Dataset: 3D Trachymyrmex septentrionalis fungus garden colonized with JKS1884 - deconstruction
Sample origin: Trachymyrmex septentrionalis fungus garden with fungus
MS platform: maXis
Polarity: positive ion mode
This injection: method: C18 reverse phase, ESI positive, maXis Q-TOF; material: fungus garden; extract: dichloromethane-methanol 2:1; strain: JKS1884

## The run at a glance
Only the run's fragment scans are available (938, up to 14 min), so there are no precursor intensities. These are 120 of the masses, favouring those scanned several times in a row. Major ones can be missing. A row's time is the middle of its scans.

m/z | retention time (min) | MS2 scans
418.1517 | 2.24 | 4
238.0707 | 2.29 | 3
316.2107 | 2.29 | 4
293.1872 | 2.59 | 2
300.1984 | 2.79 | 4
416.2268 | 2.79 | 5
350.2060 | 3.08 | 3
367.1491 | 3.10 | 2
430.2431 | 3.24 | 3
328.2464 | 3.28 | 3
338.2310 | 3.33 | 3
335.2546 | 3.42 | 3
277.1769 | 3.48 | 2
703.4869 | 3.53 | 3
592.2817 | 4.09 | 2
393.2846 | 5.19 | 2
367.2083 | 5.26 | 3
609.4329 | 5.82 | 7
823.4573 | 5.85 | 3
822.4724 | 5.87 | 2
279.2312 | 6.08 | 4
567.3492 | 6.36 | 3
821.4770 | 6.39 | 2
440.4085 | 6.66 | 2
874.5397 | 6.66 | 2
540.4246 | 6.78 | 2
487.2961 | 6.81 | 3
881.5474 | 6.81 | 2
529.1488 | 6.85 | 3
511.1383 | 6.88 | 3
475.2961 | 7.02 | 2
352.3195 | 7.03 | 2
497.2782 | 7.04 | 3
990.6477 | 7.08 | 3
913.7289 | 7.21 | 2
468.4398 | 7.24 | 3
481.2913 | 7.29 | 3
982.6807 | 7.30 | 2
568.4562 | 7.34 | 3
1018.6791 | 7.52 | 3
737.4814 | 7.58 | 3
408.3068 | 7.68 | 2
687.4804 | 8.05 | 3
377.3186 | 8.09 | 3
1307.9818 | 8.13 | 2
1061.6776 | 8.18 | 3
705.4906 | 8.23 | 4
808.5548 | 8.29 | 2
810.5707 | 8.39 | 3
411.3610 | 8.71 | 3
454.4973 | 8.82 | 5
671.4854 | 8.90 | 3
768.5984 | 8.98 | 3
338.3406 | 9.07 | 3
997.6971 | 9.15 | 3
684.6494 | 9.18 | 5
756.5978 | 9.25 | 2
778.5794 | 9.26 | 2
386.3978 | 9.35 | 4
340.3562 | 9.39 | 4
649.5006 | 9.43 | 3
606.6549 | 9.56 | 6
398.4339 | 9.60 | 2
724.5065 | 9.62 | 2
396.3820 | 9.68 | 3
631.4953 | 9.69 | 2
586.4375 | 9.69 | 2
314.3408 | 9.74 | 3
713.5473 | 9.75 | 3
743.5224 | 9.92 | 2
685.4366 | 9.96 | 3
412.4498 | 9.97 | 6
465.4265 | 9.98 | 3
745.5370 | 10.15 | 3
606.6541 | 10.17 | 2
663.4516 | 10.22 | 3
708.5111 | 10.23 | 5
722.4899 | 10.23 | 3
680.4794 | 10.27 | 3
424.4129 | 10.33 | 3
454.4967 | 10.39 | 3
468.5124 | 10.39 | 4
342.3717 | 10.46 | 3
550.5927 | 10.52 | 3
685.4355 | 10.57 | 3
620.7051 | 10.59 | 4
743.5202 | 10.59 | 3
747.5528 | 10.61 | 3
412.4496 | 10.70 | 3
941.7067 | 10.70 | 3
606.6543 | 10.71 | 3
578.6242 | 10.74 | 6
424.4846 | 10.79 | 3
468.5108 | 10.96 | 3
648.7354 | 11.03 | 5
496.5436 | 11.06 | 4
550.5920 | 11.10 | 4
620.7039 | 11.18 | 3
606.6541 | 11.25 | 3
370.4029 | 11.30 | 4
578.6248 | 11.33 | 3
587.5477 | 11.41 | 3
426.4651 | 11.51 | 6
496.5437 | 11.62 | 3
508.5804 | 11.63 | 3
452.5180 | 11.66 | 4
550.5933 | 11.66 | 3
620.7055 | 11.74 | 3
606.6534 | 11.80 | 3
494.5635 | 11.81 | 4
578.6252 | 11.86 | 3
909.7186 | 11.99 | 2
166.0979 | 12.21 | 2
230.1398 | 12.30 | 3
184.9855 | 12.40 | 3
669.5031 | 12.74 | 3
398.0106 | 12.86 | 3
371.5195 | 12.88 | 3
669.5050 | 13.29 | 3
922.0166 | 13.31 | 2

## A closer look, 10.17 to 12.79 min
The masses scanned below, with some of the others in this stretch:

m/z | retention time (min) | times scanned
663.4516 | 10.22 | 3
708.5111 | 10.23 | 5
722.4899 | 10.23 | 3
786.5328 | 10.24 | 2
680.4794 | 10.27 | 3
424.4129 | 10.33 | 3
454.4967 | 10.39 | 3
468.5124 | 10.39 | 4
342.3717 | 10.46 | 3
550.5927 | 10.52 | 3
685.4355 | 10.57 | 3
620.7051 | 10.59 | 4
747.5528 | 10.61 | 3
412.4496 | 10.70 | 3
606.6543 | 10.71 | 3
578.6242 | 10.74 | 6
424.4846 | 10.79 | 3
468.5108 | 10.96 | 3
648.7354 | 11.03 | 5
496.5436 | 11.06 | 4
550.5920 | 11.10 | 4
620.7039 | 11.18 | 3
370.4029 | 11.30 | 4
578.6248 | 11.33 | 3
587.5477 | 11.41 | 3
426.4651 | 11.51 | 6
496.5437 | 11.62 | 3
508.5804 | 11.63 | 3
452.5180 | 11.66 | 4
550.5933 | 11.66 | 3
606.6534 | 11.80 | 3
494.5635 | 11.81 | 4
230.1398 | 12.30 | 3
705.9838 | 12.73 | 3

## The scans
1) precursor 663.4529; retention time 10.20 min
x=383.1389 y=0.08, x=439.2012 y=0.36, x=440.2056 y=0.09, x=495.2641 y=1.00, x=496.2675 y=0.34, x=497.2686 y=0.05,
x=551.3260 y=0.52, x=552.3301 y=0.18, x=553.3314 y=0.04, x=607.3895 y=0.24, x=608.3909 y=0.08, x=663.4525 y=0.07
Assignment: [M+H]+, C42H63O4P, c1(OP(=O)(Oc2ccc(C(C)(C)C)cc2C(C)(C)C)Oc2ccc(C(C)(C)C)cc2C(C)(C)C)ccc(C(C)(C)C)cc1C(C)(C)C, Tris(2,4-di-tert-butylphenyl)phosphate [level 2].
Assigned peaks:
495.2641: C30H40O4P+ (loss of C12H24)
607.3895: C38H56O4P+ (loss of C4H8)
663.4525: C42H64O4P+ (precursor)

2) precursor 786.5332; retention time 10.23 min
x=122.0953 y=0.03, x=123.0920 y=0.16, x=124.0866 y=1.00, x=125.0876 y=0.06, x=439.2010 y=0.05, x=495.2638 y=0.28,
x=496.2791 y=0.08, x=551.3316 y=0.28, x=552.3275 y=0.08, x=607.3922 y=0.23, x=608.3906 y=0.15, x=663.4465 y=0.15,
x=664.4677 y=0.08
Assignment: Small ions: 124.0866 C6H10N3+, 123.0920 C7H11N2+.

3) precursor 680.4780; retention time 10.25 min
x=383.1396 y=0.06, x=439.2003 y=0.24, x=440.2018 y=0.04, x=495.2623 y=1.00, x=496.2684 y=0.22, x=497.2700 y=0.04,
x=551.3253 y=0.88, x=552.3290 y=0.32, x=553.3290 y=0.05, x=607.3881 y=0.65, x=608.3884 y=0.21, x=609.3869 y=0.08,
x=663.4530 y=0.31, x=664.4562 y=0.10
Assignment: Appears at about the same time as scan 1, and together they fit one molecule, C42H63O4P, as [M+H]+ there and [M+NH4]+ here. The ion is then C42H67NO4P+.

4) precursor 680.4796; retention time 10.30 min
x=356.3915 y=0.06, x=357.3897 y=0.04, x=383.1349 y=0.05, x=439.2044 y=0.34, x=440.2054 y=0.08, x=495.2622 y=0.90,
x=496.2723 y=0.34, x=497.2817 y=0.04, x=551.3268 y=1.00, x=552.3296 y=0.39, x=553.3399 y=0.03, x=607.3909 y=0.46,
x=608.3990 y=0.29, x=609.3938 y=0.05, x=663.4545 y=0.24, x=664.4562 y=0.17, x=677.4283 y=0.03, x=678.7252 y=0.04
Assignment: Comes out with scan 1, and together they fit one molecule, C42H63O4P, as [M+H]+ there and [M+NH4]+ here. [M+NH4]+ of C42H63O4P, probably Tris(2,4-di-tert-butylphenyl)phosphate, CC(C)(C)c1ccc(OP(=O)(Oc2ccc(C(C)(C)C)cc2C(C)(C)C)Oc2ccc(C(C)(C)C)cc2C(C)(C)C)c(C(C)(C)C)c1. (p = 0.80). Likely class: Organic phosphoric acids and derivatives.
Ranked candidates for C42H63O4P [M+NH4]+:
0.80 Tris(2,4-di-tert-butylphenyl)phosphate, CC(C)(C)c1ccc(OP(=O)(Oc2ccc(C(C)(C)C)cc2C(C)(C)C)Oc2ccc(C(C)(C)C)cc2C(C)(C)C)c(C(C)(C)C)c1
0.20 something else
Assigned peaks:
439.2044: C26H32O4P+
496.2723: C30H41O4P+•
497.2817: C30H42O4P+ (loss of C12H25N)
551.3268: C34H48O4P+ (loss of C8H19N)
607.3909: C38H56O4P+ (loss of C4H11N)
608.3990: C38H57O4P+•
663.4545: C42H64O4P+ (loss of NH3)

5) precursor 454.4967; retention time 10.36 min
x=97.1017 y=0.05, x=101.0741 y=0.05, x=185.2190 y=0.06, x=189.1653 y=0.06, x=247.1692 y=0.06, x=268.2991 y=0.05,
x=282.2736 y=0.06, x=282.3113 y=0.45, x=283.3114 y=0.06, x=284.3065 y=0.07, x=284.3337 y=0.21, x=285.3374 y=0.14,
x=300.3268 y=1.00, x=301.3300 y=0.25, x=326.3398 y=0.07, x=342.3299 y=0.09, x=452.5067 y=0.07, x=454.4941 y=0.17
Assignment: Ion formula C30H64NO+; adduct and structure open. A better scan would help confirm this.

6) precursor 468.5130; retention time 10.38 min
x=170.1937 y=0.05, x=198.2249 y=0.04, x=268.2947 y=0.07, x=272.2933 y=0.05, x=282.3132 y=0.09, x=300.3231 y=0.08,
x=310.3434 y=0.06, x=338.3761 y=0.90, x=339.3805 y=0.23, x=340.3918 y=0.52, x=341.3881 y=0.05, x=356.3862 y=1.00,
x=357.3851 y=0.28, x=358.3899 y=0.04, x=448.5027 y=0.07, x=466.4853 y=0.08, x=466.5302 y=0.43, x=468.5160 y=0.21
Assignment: Best ion formula, uncertain: C31H66NO+. The call may need more than this one scan.

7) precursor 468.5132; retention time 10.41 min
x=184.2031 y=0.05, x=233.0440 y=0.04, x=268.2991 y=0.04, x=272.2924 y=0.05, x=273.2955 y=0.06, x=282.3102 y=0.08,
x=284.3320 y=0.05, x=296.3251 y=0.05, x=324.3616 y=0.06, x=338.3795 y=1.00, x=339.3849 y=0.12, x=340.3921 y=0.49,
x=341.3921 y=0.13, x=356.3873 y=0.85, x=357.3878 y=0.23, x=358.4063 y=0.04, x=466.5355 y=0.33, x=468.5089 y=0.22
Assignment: Best ion formula, uncertain: C31H66NO+.

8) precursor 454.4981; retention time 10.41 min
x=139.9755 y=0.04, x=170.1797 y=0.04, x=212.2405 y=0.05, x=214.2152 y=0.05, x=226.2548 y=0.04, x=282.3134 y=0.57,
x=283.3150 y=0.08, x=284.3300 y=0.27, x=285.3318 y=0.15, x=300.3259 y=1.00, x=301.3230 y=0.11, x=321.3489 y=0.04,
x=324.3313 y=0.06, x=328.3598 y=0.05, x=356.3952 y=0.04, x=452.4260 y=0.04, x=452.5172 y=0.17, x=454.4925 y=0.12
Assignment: Best ion formula, uncertain: C30H64NO+. A better scan would help confirm this.

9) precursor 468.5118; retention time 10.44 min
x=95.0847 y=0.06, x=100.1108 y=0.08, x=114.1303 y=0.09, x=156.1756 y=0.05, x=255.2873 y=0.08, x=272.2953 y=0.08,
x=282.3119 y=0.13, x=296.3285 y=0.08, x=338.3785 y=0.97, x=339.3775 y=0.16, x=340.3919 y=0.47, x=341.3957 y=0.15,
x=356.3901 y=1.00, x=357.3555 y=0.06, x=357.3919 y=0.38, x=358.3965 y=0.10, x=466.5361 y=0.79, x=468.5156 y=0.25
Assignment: Best ion formula, uncertain: C31H66NO+.

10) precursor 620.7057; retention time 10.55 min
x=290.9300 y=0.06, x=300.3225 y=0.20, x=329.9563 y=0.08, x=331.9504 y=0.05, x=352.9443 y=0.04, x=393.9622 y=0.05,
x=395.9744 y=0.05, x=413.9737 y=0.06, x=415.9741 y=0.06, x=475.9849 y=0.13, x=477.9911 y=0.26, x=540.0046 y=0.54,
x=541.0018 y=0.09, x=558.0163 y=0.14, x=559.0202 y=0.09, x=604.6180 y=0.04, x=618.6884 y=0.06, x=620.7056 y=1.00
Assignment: Likely inorganic or metal-containing ion. (p = 0.80)

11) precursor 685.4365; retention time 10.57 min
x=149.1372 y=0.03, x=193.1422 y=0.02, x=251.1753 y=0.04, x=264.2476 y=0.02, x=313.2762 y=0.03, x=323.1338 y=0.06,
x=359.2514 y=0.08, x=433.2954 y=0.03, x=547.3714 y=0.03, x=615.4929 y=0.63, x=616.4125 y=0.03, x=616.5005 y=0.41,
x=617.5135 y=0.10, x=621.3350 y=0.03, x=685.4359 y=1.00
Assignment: Likely siloxane background ion. A better scan would help confirm this. (p = 0.92)

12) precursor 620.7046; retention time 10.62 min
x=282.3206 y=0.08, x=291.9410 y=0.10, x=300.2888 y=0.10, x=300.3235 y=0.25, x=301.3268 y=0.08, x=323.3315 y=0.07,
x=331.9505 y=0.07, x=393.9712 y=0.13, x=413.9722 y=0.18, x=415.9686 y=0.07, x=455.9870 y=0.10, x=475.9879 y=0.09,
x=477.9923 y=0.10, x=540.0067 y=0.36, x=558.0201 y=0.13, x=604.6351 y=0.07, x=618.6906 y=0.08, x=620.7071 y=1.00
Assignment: Likely inorganic or metal-containing ion. A better scan would help confirm this. (p = 0.78)

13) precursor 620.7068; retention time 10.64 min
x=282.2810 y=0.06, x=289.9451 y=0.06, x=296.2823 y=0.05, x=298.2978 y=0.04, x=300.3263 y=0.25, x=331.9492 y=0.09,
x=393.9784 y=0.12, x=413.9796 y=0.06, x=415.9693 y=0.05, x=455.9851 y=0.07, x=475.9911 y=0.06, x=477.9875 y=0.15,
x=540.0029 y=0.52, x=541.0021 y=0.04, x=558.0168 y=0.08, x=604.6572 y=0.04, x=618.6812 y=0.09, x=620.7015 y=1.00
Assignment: Likely inorganic or metal-containing ion. A better scan would help confirm this. (p = 0.78)

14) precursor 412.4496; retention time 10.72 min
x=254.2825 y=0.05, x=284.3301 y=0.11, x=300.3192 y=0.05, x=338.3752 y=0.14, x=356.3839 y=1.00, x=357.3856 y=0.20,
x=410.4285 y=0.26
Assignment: Best ion formula, uncertain: C27H58NO+. A better scan would help confirm this. Much of the strong signal is not assigned to this ion.

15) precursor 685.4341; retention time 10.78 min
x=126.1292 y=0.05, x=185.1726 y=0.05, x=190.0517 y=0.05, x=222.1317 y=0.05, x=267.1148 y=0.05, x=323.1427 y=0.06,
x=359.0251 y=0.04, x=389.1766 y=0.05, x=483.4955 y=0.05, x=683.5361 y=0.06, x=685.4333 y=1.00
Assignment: Likely siloxane background ion. A better scan would help confirm this. (p = 0.93)

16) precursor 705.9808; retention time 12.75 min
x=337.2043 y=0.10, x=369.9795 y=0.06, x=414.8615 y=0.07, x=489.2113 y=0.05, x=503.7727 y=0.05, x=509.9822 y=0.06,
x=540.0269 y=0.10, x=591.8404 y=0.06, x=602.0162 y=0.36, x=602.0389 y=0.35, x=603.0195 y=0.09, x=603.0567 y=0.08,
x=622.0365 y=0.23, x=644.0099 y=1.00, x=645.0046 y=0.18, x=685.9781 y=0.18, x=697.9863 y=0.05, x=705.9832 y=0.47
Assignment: Best formula C19H22FNO20S2 as [M+K]+; not identified further.
Assigned peaks:
602.0162: C15H21FNO19S2+ (loss of C4HKO)
602.0389: C17H22FKNO19+ (loss of C2OS2)
622.0365: C18H21FNO20S+ (loss of CHKS)
644.0099: C19H22FKO19S+•
645.0046: C18H21FKNO19S+•
685.9781: C19H21KNO20S2+ (loss of HF)
705.9832: C19H22FKNO20S2+ (precursor)

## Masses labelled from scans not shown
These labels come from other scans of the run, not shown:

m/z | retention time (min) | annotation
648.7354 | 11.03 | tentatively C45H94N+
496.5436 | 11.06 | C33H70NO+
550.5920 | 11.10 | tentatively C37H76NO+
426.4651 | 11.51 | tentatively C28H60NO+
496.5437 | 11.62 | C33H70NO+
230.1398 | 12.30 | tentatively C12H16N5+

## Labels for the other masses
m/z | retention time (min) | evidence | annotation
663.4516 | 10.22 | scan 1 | putatively Tris(2,4-di-tert-butylphenyl)phosphate, C42H63O4P [M+H]+, usually a lab contaminant
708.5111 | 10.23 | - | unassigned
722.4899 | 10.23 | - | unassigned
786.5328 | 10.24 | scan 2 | unassigned
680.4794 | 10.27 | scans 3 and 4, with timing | probably [M+NH4]+ of the molecule that gives 663.4516 (putatively Tris(2,4-di-tert-butylphenyl)phosphate), usually a lab contaminant
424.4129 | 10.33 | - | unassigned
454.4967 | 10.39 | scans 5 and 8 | probably C30H64NO+
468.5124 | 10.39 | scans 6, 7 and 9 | tentatively C31H66NO+
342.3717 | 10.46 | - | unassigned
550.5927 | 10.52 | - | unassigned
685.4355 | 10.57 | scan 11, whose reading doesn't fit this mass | unassigned
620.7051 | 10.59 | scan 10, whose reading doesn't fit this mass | unassigned
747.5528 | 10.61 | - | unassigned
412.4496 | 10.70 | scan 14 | tentatively C27H58NO+ (the spectrum may be mixed)
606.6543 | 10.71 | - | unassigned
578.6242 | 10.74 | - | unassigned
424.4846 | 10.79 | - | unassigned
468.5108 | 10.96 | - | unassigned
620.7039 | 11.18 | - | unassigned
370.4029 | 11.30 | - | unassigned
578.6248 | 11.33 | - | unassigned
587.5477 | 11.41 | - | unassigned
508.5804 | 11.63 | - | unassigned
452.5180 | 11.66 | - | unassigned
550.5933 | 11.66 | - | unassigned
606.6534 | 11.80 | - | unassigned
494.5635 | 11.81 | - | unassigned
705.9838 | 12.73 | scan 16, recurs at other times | probably C19H22FNO20S2 [M+K]+ (perhaps background, or a peak's tail)

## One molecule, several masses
- At 10.22 min, 2 masses probably come from one molecule, putatively Tris(2,4-di-tert-butylphenyl)phosphate (C42H63O4P), usually a lab contaminant: 663.4516 [M+H]+ and 680.4794 [M+NH4]+.